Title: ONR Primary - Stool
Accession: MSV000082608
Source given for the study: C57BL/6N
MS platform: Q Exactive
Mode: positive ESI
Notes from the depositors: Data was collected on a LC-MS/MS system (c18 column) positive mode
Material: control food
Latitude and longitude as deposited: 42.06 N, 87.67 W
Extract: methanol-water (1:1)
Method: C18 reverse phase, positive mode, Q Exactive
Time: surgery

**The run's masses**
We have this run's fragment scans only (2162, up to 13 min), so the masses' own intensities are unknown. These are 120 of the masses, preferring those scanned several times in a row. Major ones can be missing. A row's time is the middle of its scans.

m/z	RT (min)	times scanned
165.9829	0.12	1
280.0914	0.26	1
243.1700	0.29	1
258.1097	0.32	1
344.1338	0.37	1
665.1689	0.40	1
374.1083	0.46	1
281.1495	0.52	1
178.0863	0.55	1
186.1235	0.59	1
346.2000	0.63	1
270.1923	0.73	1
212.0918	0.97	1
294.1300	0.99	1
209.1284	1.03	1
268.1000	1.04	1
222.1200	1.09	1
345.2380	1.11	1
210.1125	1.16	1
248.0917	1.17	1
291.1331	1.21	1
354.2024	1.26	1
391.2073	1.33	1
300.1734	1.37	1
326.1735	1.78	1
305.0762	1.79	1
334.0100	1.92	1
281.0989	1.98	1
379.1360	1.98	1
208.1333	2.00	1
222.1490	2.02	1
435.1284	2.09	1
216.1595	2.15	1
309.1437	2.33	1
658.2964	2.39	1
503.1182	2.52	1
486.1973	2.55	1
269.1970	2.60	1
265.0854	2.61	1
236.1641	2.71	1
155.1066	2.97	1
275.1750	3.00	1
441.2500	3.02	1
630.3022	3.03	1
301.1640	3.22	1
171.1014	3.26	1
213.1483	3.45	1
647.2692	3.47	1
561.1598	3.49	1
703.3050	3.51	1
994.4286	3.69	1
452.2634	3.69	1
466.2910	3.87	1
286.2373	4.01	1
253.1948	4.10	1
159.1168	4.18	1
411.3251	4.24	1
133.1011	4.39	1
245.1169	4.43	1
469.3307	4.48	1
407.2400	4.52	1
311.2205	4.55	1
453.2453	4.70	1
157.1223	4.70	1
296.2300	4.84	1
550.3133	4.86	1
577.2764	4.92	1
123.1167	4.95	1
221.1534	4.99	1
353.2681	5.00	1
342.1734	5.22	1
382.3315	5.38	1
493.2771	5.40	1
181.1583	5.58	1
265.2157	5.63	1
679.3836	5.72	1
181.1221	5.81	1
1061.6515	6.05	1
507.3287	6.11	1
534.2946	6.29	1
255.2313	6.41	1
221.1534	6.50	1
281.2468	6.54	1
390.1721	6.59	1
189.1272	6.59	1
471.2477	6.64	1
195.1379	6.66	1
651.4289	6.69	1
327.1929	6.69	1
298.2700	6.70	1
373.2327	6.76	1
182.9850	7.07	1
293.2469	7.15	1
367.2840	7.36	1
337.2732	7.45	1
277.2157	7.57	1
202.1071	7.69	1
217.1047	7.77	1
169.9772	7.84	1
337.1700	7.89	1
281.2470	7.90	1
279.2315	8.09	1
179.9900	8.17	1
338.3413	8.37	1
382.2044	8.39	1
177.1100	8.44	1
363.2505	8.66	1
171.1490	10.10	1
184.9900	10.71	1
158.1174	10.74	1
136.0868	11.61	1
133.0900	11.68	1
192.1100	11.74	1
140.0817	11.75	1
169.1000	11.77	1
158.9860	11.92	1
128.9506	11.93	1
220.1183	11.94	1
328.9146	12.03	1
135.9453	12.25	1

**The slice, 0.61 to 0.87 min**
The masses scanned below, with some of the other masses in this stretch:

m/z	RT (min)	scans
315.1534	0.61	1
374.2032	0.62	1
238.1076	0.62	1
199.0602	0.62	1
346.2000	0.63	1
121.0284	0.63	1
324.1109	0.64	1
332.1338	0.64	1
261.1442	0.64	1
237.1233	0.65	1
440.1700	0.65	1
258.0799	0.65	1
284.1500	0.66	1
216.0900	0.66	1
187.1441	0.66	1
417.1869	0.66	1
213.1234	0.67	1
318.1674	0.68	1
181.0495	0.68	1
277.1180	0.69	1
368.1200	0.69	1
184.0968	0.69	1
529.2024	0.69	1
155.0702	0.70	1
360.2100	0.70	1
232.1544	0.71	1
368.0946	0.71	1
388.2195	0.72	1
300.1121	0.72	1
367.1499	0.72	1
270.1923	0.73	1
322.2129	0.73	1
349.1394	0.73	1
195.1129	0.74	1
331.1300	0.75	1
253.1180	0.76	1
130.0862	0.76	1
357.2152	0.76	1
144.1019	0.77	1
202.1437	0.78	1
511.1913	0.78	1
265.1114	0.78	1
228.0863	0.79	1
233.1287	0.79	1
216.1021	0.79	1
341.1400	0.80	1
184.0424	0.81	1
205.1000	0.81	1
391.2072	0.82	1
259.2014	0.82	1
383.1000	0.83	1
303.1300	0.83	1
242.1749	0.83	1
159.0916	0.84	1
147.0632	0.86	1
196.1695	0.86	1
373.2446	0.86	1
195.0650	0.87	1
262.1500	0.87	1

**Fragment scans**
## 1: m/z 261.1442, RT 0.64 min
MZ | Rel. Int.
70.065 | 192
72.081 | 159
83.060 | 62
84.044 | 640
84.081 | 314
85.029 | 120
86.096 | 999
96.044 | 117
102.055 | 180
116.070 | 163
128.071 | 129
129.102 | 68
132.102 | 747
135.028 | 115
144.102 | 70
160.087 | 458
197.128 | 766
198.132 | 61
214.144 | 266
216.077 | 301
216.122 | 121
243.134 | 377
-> Ion C11H21N2O5+, likely [M+H]+ of C11H20N2O5; structure open. (p = 0.99). Likely class: Carboxylic acids and derivatives.
Ranked candidates for C11H20N2O5 [M+H]+:
glutamylisoleucine, CCC(C)C(NC(=O)C(N)CCC(=O)O)C(=O)O 0.09
Glu-Leu, CC(C)CC(NC(=O)C(N)CCC(=O)O)C(=O)O 0.08
none of these 0.83
Assigned peaks:
70.065 = C4H8N+
72.081 = C4H10N+
83.060 = C4H7N2+
84.044 = C4H6NO+
84.081 = C5H10N+
85.029 = C4H5O2+
86.096 = C5H12N+
96.044 = C5H6NO+
102.055 = C4H8NO2+
116.070 = C5H10NO2+
128.071 = C6H10NO2+
129.102 = C6H13N2O+
132.102 = C6H14NO2+
135.028 = C4H7O5+
144.102 = C7H14NO2+
197.128 = C10H17N2O2+ loss of CH2O2 + H2O
216.122 = C10H18NO4+ loss of CH3NO
243.134 = C11H19N2O4+ loss of H2O

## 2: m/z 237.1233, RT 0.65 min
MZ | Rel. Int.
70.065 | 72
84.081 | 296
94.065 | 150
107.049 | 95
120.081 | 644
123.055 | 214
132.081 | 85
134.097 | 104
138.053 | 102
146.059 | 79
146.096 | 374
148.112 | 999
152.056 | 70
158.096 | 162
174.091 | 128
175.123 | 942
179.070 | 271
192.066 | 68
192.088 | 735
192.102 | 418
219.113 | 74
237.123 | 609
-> Ion formula C12H17N2O3+; adduct and structure open. (p = 0.98).
Assigned peaks:
70.065 = C4H8N+
84.081 = C5H10N+
94.065 = C6H8N+
107.049 = C7H7O+
120.081 = C8H10N+
123.055 = C6H7N2O+
132.081 = C9H10N+
134.097 = C9H12N+
146.059 = C9H8NO+ loss of C3H9NO2
146.096 = C10H12N+ loss of C2H5NO3
148.112 = C10H14N+ loss of C2H3NO3
158.096 = C11H12N+ loss of CH5NO3
174.091 = C11H12NO+ loss of CH5NO2
175.123 = C11H15N2+ loss of CH2O3
179.070 = C10H11O3+ loss of C2H6N2
192.066 = C10H10NO3+ loss of C2H7N
192.102 = C11H14NO2+ loss of CH3NO
219.113 = C12H15N2O2+ loss of H2O
237.123 = precursor

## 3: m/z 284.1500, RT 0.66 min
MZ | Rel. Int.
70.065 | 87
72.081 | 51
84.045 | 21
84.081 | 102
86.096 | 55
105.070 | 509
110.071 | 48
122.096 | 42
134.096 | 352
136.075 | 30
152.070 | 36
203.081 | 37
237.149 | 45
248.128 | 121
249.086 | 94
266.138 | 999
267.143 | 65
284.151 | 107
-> Ion C14H22NO5+, likely [M+H]+ of C14H21NO5; structure open. (p = 0.95).
Assigned peaks:
70.065 = C4H8N+
72.081 = C4H10N+
84.081 = C5H10N+
86.096 = C5H12N+
105.070 = C8H9+
122.096 = C8H12N+
134.096 = C9H12N+
248.128 = C14H18NO3+ loss of 2 H2O
266.138 = C14H20NO4+ loss of H2O
284.151 = precursor

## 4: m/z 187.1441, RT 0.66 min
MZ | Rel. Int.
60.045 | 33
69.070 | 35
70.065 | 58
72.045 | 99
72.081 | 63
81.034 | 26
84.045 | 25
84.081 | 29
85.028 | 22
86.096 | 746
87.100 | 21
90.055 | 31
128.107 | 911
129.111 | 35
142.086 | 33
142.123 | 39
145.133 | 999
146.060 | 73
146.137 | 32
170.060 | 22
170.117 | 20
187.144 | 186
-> Level 2: N-(5-acetamidopentyl)acetamide | C9H18N2O2 | [M+H]+ | CC(=O)NCCCCCNC(C)=O. (Organic acids and derivatives > Carboxylic acids and derivatives).
Assigned peaks:
60.045 = C2H6NO+
69.070 = C5H9+
72.045 = C3H6NO+
72.081 = C4H10N+
86.096 = C5H12N+
128.107 = C7H14NO+ (piece *CCCCCNC(C)=O)
145.133 = C7H17N2O+ loss of C2H2O
187.144 = precursor

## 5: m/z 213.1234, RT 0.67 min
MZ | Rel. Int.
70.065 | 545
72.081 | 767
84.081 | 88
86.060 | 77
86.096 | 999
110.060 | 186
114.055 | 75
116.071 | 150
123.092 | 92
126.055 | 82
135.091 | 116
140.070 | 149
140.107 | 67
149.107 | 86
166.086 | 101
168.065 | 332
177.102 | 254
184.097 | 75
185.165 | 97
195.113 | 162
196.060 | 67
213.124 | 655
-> Ion formula C10H17N2O3+; adduct and structure open. (p = 0.99).
Assigned peaks:
70.065 = C4H8N+
72.081 = C4H10N+
84.081 = C5H10N+
86.060 = C4H8NO+
86.096 = C5H12N+
110.060 = C6H8NO+
114.055 = C5H8NO2+ loss of C5H9NO
116.071 = C5H10NO2+ loss of C5H7NO
123.092 = C7H11N2+ loss of C3H6O3
126.055 = C6H8NO2+ loss of C4H9NO
135.091 = C8H11N2+ loss of C2H6O3
140.070 = C7H10NO2+ loss of C3H7NO
140.107 = C8H14NO+ loss of C2H3NO2
149.107 = C9H13N2+ loss of CH2O2 + H2O
166.086 = C9H12NO2+ loss of CH5NO
168.065 = C8H10NO3+ loss of C2H7N
177.102 = C10H13N2O+ loss of 2 H2O
184.097 = C9H14NO3+ loss of CH3N
195.113 = C10H15N2O2+ loss of H2O
213.124 = precursor

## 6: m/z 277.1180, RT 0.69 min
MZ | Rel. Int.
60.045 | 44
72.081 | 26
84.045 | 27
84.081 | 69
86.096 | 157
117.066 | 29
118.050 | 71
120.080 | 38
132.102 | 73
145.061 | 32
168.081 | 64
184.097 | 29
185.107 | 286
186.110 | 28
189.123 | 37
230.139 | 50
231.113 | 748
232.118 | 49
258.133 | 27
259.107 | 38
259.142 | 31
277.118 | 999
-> Ion C14H17N2O4+, likely [M+H]+ of C14H16N2O4; structure open. (p = 0.95). Likely class: Carboxylic acids and derivatives.
Assigned peaks:
60.045 = C2H6NO+
84.081 = C5H10N+
86.096 = C5H12N+
118.050 = C4H8NO3+
120.080 = C8H10N+
145.061 = C5H9N2O3+
168.081 = C12H10N+
185.107 = C12H13N2+ loss of C2H4O4
231.113 = C13H15N2O2+ loss of CH2O2
259.107 = C14H15N2O3+ loss of H2O
277.118 = precursor

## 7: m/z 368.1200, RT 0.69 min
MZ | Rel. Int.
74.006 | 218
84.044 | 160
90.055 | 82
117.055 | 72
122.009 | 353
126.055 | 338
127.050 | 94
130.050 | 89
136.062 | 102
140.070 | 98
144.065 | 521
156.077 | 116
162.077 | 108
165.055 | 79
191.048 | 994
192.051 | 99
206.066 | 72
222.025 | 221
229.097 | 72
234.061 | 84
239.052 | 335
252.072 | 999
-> Ion C14H18N5O7+, likely [M+H]+ of C14H17N5O7; structure open. (p = 0.99). Likely class: Purine nucleosides.
Ranked candidates for C14H17N5O7 [M+H]+:
O=C(O)CC(Nc1ncnc2c1ncn2C1CC(O)C(CO)O1)C(=O)O (in silico) 0.20
none of these 0.80
Assigned peaks:
84.044 = C4H6NO+
90.055 = C3H8NO2+
117.055 = C5H9O3+
126.055 = C6H8NO2+
127.050 = C5H7N2O2+
130.050 = C5H8NO3+
136.062 = C5H6N5+
140.070 = C7H10NO2+
144.065 = C6H10NO3+
156.077 = C6H10N3O2+
162.077 = C7H8N5+
165.055 = C9H9O3+
206.066 = C7H12NO6+
222.025 = C7H4N5O4+
229.097 = C13H13N2O2+
234.061 = C8H12NO7+
252.072 = C9H10N5O4+

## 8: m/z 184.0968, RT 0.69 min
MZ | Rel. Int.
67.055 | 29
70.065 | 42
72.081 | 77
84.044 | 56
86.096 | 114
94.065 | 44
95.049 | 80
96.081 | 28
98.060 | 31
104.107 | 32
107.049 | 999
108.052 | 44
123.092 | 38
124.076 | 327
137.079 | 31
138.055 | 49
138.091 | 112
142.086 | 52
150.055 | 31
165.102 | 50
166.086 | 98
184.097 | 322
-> Ion formula C9H14NO3+; adduct and structure open. (p = 1.00).
Assigned peaks:
70.065 = C4H8N+
72.081 = C4H10N+
84.044 = C4H6NO+
86.096 = C5H12N+ loss of C4H2O3
94.065 = C6H8N+ loss of C3H6O3
95.049 = C6H7O+ loss of C3H7NO2
107.049 = C7H7O+ loss of C2H7NO2
124.076 = C7H10NO+ loss of C2H4O2
138.055 = C7H8NO2+ loss of C2H6O
138.091 = C8H12NO+ loss of CH2O2
142.086 = C7H12NO2+ loss of C2H2O
166.086 = C9H12NO2+ loss of H2O
184.097 = precursor

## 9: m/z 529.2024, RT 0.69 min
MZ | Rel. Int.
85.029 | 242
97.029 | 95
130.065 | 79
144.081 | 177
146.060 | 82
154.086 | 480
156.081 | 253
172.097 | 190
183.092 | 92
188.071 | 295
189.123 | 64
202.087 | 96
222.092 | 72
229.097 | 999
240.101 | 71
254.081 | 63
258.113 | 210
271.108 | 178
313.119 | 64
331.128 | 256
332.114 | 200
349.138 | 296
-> Ion C23H33N2O12+, likely [M+H]+ of C23H32N2O12; structure open. (p = 0.98).
Assigned peaks:
85.029 = C4H5O2+
97.029 = C5H5O2+
130.065 = C9H8N+
144.081 = C10H10N+
146.060 = C9H8NO+
154.086 = C8H12NO2+
156.081 = C11H10N+
172.097 = C8H14NO3+
183.092 = C12H11N2+
188.071 = C11H10NO2+
189.123 = C8H17N2O3+
222.092 = C15H12NO+
229.097 = C13H13N2O2+
240.101 = C15H14NO2+
254.081 = C15H12NO3+
258.113 = C15H16NO3+
271.108 = C15H15N2O3+
331.128 = C17H19N2O5+
332.114 = C17H18NO6+
349.138 = C17H21N2O6+

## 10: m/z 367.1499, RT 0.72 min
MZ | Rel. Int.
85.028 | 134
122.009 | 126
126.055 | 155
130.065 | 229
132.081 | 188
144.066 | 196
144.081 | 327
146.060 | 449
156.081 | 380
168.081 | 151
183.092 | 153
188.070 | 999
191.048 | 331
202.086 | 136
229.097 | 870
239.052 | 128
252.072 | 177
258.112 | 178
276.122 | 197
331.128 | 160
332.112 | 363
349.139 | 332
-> [M+H]+ of C17H22N2O7. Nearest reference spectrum 1-beta-D-Glucopyranosyl-L-tryptophan, NC(Cc1cn(C2OC(CO)C(O)C(O)C2O)c2ccccc12)C(=O)O; the fit is partial, so an isomer is as likely. Class: Nucleoside and nucleotide analogues.
Assigned peaks:
85.028 = C4H5O2+
130.065 = C9H8N+
132.081 = C9H10N+
144.081 = C10H10N+
146.060 = C9H8NO+
156.081 = C11H10N+
168.081 = C12H10N+
183.092 = C12H11N2+
188.070 = C11H10NO2+
202.086 = C12H12NO2+
229.097 = C13H13N2O2+
258.112 = C15H16NO3+
276.122 = C15H18NO4+ loss of C2H5NO3
332.112 = C17H18NO6+ loss of H2O + NH3

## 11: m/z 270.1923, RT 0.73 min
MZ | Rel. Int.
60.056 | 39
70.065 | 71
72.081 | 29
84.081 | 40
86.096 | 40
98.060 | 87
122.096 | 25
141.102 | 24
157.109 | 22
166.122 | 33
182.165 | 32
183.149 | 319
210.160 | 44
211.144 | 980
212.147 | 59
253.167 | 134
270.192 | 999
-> Ion C12H24N5O2+, likely [M+H]+ of C12H23N5O2; structure open. (p = 0.97). Likely class: Carboxylic acids and derivatives.
Ranked candidates for C12H23N5O2 [M+H]+:
cyclo(L-Leu-Arg), CC(C)CC1NC(=O)C(CCCNC(=N)N)NC1=O 0.44
CCC(C)C1NC(=O)C(CCCNC(=N)N)NC1=O (in silico) 0.07
none of these 0.49
Assigned peaks:
70.065 = C4H8N+
84.081 = C5H10N+
86.096 = C5H12N+
98.060 = C5H8NO+
183.149 = C10H19N2O+ loss of C2H5N3O
210.160 = C11H20N3O+ loss of CH4N2O
211.144 = C11H19N2O2+ loss of CH5N3
253.167 = C12H21N4O2+ loss of NH3
270.192 = precursor

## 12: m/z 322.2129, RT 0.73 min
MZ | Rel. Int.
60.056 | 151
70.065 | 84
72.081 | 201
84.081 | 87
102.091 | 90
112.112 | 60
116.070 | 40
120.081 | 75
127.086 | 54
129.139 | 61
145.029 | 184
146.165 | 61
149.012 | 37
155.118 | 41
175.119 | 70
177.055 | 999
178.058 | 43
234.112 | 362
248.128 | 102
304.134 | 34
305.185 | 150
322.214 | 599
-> Ion C17H28N3O3+, likely [M+H]+ of C17H27N3O3; structure open. (p = 0.95).
Ranked candidates for C17H27N3O3 [M+H]+:
COc1cc(C=CC(=O)NCCCNCCCCN)ccc1O (in silico) 0.18
COc1cc(C=CC(=O)NCCCCNCCCN)ccc1O 0.16
none of these 0.66
Assigned peaks:
70.065 = C4H8N+
72.081 = C4H10N+
84.081 = C5H10N+
102.091 = C5H12NO+
112.112 = C7H14N+
116.070 = C5H10NO2+
120.081 = C8H10N+
127.086 = C6H11N2O+
129.139 = C7H17N2+
145.029 = C9H5O2+
146.165 = C7H20N3+
155.118 = C8H15N2O+
177.055 = C10H9O3+
234.112 = C13H16NO3+ loss of C4H12N2
248.128 = C14H18NO3+ loss of C3H10N2
305.185 = C17H25N2O3+ loss of NH3
322.214 = precursor

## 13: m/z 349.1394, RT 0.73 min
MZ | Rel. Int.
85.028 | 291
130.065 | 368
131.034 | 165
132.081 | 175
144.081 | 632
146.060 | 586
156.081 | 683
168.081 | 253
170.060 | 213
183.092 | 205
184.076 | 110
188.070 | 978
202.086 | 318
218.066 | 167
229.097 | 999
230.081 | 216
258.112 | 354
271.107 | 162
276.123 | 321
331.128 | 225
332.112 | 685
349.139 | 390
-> Appears at about the same time as scan 10, and together they fit one molecule, C17H22N2O7, as [M+H]+ there and [M+H-H2O]+ here. The ion is then C17H21N2O6+.
Assigned peaks:
85.028 = C4H5O2+
130.065 = C9H8N+
131.034 = C5H7O4+
132.081 = C9H10N+
144.081 = C10H10N+
146.060 = C9H8NO+
156.081 = C11H10N+
168.081 = C12H10N+
170.060 = C11H8NO+
183.092 = C12H11N2+
184.076 = C12H10NO+
188.070 = C11H10NO2+
202.086 = C12H12NO2+
218.066 = C8H12NO6+
229.097 = C13H13N2O2+
230.081 = C13H12NO3+
258.112 = C15H16NO3+ loss of C2H5NO3
271.107 = C15H15N2O3+ loss of C2H6O3
276.123 = C15H18NO4+ loss of C2H3NO2
331.128 = C17H19N2O5+ loss of H2O
332.112 = C17H18NO6+ loss of NH3
349.139 = precursor

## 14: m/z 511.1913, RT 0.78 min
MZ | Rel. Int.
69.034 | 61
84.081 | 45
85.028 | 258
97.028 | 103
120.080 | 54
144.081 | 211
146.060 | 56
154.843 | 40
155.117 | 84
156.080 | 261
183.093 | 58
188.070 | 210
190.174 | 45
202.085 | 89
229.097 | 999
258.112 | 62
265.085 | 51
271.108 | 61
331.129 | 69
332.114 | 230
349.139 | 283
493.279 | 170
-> Comes out with scan 9, and together they fit one molecule, C23H32N2O12, as [M+H]+ there and [M+H-H2O]+ here. So this ion is probably C23H31N2O11+.
Assigned peaks:
69.034 = C4H5O+
84.081 = C5H10N+
85.028 = C4H5O2+
97.028 = C5H5O2+
120.080 = C8H10N+
144.081 = C10H10N+
146.060 = C9H8NO+
155.117 = C8H15N2O+
156.080 = C11H10N+
188.070 = C11H10NO2+
202.085 = C12H12NO2+
229.097 = C13H13N2O2+
258.112 = C15H16NO3+
265.085 = C17H13O3+
271.108 = C15H15N2O3+
331.129 = C17H19N2O5+
332.114 = C17H18NO6+
349.139 = C17H21N2O6+

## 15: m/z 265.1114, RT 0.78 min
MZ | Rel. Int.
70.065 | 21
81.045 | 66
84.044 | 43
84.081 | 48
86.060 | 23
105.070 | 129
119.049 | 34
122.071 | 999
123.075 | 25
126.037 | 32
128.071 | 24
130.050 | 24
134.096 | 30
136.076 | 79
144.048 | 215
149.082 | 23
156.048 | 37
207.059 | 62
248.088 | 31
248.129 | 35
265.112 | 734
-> Tentative composition C12H17N4OS+. (p = 0.80).
Assigned peaks:
81.045 = C4H5N2+
84.044 = C4H6NO+
84.081 = C5H10N+
105.070 = C8H9+
122.071 = C6H8N3+
136.076 = C8H10NO+
144.048 = C6H10NOS+
207.059 = C10H11N2OS+ loss of C2H6N2
265.112 = precursor

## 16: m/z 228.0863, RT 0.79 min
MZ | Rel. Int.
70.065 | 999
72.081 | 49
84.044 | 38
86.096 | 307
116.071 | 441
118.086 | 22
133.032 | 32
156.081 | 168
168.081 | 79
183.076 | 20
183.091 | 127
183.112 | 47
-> Ion C10H14NO5+, likely [M+H]+ of C10H13NO5; structure open. (p = 0.91). Likely class: Carboxylic acids and derivatives.
Assigned peaks:
70.065 = C4H8N+
72.081 = C4H10N+
116.071 = C5H10NO2+

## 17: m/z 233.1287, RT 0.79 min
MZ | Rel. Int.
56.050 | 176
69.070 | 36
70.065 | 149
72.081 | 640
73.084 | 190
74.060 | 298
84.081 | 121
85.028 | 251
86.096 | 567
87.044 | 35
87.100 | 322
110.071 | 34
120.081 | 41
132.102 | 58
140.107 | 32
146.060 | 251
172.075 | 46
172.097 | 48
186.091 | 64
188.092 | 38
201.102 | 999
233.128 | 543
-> Tentative composition C13H17N2O2+. A better scan would help confirm this. (p = 0.76).
Assigned peaks:
56.050 = C3H6N+
70.065 = C4H8N+
72.081 = C4H10N+
74.060 = C3H8NO+
84.081 = C5H10N+
85.028 = C4H5O2+
86.096 = C5H12N+
120.081 = C8H10N+
146.060 = C9H8NO+ loss of C4H9NO
172.075 = C11H10NO+ loss of C2H7NO
186.091 = C12H12NO+ loss of CH5NO
201.102 = C12H13N2O+ loss of CH4O
233.128 = precursor

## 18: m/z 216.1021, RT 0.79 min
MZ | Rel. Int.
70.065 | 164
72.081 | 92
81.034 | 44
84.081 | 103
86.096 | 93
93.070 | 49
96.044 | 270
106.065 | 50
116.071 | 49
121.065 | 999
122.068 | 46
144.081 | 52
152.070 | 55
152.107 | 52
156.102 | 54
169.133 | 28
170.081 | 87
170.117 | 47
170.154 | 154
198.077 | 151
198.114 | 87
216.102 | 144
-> Ion formula C13H14NO2+; adduct and structure open. (p = 1.00).
Assigned peaks:
70.065 = C4H8N+
81.034 = C5H5O+
84.081 = C5H10N+
93.070 = C7H9+
96.044 = C5H6NO+
106.065 = C7H8N+
116.071 = C5H10NO2+
121.065 = C8H9O+ loss of C5H5NO
144.081 = C10H10N+ loss of C3H4O2
152.070 = C8H10NO2+ loss of C5H4
216.102 = precursor

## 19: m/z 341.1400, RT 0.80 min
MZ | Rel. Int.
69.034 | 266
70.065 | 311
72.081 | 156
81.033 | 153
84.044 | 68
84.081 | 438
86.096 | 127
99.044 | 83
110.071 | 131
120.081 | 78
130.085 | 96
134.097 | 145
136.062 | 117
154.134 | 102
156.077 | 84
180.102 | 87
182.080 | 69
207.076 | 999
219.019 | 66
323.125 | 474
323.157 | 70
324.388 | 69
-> Fragments with one fitting formula: 156.077 C6H10N3O2+, 154.134 C8H16N3+, 136.062 C5H6N5+, 134.097 C9H12N+, 120.081 C8H10N+, 110.071 C5H8N3+, 99.044 C5H7O2+, 86.096 C5H12N+, 84.081 C5H10N+, 84.044 C4H6NO+, 81.033 C5H5O+, 72.081 C4H10N+, 70.065 C4H8N+, 69.034 C4H5O+. Often a marker: 84.081 (lysine or pipecolate immonium), 70.065 (proline immonium); isomers are possible. No formula scored well. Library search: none.

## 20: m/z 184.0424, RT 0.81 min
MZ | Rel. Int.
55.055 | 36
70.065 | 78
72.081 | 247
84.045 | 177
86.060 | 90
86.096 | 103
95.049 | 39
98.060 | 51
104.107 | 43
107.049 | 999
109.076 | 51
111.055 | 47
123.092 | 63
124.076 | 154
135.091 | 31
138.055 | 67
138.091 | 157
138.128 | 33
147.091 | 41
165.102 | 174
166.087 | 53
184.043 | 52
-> Ion C8H10NO2S+, likely [M+H]+ of C8H9NO2S; structure open. (p = 0.86).
Assigned peaks:
70.065 = C4H8N+
84.045 = C4H6NO+ loss of C4H4OS
86.060 = C4H8NO+ loss of C4H2OS
98.060 = C5H8NO+ loss of C3H2OS
107.049 = C7H7O+ loss of CH3NOS
124.076 = C7H10NO+ loss of COS
138.055 = C7H8NO2+ loss of CH2S
184.043 = precursor

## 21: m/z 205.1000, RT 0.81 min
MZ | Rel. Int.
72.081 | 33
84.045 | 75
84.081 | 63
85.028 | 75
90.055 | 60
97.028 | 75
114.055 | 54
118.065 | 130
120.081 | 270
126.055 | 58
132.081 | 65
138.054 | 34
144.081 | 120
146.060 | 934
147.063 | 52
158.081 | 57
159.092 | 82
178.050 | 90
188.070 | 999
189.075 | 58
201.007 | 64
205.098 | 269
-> Fragments with one fitting formula: 114.055 C5H8NO2+, 90.055 C3H8NO2+, 85.028 C4H5O2+, 84.081 C5H10N+, 84.045 C4H6NO+. No formula scored well. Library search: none.

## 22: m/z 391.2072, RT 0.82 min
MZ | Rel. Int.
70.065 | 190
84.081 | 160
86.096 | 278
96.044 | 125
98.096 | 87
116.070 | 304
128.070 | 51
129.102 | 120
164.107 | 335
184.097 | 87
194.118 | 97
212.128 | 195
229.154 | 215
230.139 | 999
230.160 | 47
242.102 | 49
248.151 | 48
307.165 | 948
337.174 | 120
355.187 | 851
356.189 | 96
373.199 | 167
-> Ion C17H31N2O8+, likely [M+H]+ of C17H30N2O8; structure open. (p = 0.96). Likely class: Carboxylic acids and derivatives.
Ranked candidates for C17H30N2O8 [M+H]+:
CC(C)CC(NCC(=O)C(O)C(O)C(O)CO)C(=O)N1CCCC1C(=O)O (in silico) 0.15
none of these 0.85
Assigned peaks:
70.065 = C4H8N+
84.081 = C5H10N+
86.096 = C5H12N+
96.044 = C5H6NO+
98.096 = C6H12N+
116.070 = C5H10NO2+
128.070 = C6H10NO2+
129.102 = C6H13N2O+
164.107 = C10H14NO+
184.097 = C9H14NO3+
194.118 = C11H16NO2+
212.128 = C11H18NO3+
229.154 = C11H21N2O3+
230.139 = C11H20NO4+
242.102 = C11H16NO5+
307.165 = C16H23N2O4+
337.174 = C17H25N2O5+ loss of 3 H2O
355.187 = C17H27N2O6+ loss of 2 H2O

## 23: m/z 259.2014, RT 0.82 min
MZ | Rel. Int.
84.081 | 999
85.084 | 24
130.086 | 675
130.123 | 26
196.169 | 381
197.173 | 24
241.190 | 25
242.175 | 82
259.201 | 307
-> Ion C13H27N2O3+, likely [M+H]+ of C13H26N2O3; structure open. (p = 0.98). Likely class: Carboxylic acids and derivatives.
Assigned peaks:
84.081 = C5H10N+
130.086 = C6H12NO2+
196.169 = C12H22NO+ loss of CH5NO2
242.175 = C13H24NO3+ loss of NH3
259.201 = precursor

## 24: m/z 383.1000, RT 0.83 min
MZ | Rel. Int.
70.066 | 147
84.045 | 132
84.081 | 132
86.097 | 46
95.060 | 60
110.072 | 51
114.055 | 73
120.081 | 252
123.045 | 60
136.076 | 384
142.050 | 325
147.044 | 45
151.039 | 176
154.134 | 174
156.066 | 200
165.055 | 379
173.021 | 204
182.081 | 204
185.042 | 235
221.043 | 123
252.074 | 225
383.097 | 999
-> Fragments with one fitting formula: 156.066 C7H10NO3+, 142.050 C6H8NO3+, 136.076 C8H10NO+, 123.045 C7H7O2+, 120.081 C8H10N+, 114.055 C5H8NO2+, 95.060 C5H7N2+, 86.097 C5H12N+, 84.081 C5H10N+, 84.045 C4H6NO+, 70.066 C4H8N+. Often a marker: 136.076 (tyrosine immonium), 120.081 (phenylalanine immonium), 84.081 (lysine or pipecolate immonium); isomers are possible. No formula scored well. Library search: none.

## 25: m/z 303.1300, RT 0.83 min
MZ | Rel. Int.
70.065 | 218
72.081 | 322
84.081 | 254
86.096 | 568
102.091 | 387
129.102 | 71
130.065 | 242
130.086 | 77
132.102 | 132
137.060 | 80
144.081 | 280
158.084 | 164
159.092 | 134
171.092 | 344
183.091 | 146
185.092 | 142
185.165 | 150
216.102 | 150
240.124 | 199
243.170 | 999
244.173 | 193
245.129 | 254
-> Fragments with one fitting formula: 159.092 C10H11N2+, 144.081 C10H10N+, 132.102 C6H14NO2+, 130.086 C6H12NO2+, 130.065 C9H8N+, 129.102 C6H13N2O+, 102.091 C5H12NO+, 86.096 C5H12N+, 84.081 C5H10N+, 72.081 C4H10N+, 70.065 C4H8N+. Often a marker: 130.065 (indole methylene), 86.096 (leucine or isoleucine immonium), 84.081 (lysine or pipecolate immonium); isomers are possible. No formula scored well. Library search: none.

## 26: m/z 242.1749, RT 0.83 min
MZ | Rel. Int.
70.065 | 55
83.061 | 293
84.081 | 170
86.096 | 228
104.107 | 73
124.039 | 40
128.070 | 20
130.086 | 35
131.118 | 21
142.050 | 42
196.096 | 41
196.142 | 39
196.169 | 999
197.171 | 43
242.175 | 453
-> Elutes with scan 23, and together they fit one molecule, C13H26N2O3, as [M+H]+ there and [M+H-NH3]+ here. That would make the ion C13H24NO3+.
Assigned peaks:
70.065 = C4H8N+
84.081 = C5H10N+
86.096 = C5H12N+
104.107 = C5H14NO+
142.050 = C6H8NO3+
196.169 = C12H22NO+ loss of CH2O2
242.175 = precursor

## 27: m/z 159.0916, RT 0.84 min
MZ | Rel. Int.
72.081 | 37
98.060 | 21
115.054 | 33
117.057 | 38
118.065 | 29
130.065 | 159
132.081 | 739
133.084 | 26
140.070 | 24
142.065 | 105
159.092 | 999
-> Ion C10H11N2+, likely [M+H]+ of C10H10N2; structure open. (p = 0.81).
Ranked candidates for C10H10N2 [M+H]+:
1,2,3,4-tetrahydropyrrolo[2,3-b]indole, c1ccc2c3c([nH]c2c1)NCC3 0.15
none of these 0.85
Assigned peaks:
115.054 = C9H7+ loss of CH4N2
130.065 = C9H8N+ loss of CH3N
132.081 = C9H10N+ loss of HCN
142.065 = C10H8N+ loss of NH3
159.092 = precursor

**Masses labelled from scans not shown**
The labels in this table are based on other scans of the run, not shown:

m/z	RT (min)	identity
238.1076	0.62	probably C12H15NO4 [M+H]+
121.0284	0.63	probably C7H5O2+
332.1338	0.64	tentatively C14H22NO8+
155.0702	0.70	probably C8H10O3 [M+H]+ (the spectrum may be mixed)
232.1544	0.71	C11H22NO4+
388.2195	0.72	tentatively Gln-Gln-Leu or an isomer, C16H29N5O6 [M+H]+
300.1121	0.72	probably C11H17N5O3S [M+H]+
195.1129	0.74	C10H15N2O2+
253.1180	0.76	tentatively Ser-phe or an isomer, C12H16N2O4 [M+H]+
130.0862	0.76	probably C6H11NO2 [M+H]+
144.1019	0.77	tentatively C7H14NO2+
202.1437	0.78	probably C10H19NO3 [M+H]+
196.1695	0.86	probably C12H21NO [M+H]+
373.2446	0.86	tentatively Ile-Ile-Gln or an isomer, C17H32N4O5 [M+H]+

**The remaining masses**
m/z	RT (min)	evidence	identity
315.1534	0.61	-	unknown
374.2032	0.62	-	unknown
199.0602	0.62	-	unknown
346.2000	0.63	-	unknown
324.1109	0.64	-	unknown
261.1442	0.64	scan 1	probably C11H20N2O5 [M+H]+
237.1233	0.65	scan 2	C12H17N2O3+
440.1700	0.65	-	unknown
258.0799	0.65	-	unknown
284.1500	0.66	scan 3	probably C14H21NO5 [M+H]+
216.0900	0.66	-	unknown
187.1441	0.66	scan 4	putatively N-(5-acetamidopentyl)acetamide, C9H18N2O2 [M+H]+
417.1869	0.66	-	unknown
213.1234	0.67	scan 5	C10H17N2O3+
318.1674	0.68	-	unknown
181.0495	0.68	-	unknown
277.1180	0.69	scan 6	probably C14H16N2O4 [M+H]+
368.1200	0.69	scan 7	probably C14H17N5O7 [M+H]+
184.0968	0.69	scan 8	C9H14NO3+
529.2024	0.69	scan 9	probably C23H32N2O12 [M+H]+
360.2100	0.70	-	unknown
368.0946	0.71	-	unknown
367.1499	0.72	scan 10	tentatively 1-beta-D-Glucopyranosyl-L-tryptophan or an isomer, C17H22N2O7 [M+H]+
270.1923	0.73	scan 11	probably C12H23N5O2 [M+H]+
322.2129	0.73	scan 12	probably C17H27N3O3 [M+H]+
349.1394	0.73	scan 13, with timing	probably [M+H-H2O]+ of the molecule that gives 367.1499 (tentatively 1-beta-D-Glucopyranosyl-L-tryptophan or an isomer)
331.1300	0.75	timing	probably [M+H-2H2O]+ of the molecule that gives 367.1499 (tentatively 1-beta-D-Glucopyranosyl-L-tryptophan or an isomer)
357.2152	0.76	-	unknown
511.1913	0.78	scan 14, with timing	probably [M+H-H2O]+ of the molecule that gives 529.2024 (C23H32N2O12)
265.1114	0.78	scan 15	tentatively C12H17N4OS+
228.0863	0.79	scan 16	probably C10H13NO5 [M+H]+
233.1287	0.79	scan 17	tentatively C13H17N2O2+
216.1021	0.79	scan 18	C13H14NO2+
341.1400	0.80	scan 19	unknown
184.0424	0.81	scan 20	probably C8H9NO2S [M+H]+
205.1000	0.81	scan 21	unknown
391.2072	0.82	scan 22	probably C17H30N2O8 [M+H]+
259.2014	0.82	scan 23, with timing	probably [M+NH4]+ of the molecule that gives 242.1749 (C13H23NO3)
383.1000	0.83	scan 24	unknown
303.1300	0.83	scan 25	unknown
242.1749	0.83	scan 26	probably C13H23NO3 [M+H]+
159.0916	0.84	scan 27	probably C10H10N2 [M+H]+
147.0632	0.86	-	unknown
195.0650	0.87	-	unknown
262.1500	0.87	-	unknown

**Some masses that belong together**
- At 0.69 min, 2 masses probably come from one molecule, C23H32N2O12: 529.2024 [M+H]+ and 511.1913 [M+H-H2O]+.
- At 0.72 min, 3 masses probably come from one molecule, tentatively 1-beta-D-Glucopyranosyl-L-tryptophan or an isomer (C17H22N2O7): 367.1499 [M+H]+, 349.1394 [M+H-H2O]+ and 331.1300 [M+H-2H2O]+.
- At 0.83 min, 2 masses probably come from one molecule, C13H23NO3: 242.1749 [M+H]+ and 259.2014 [M+NH4]+.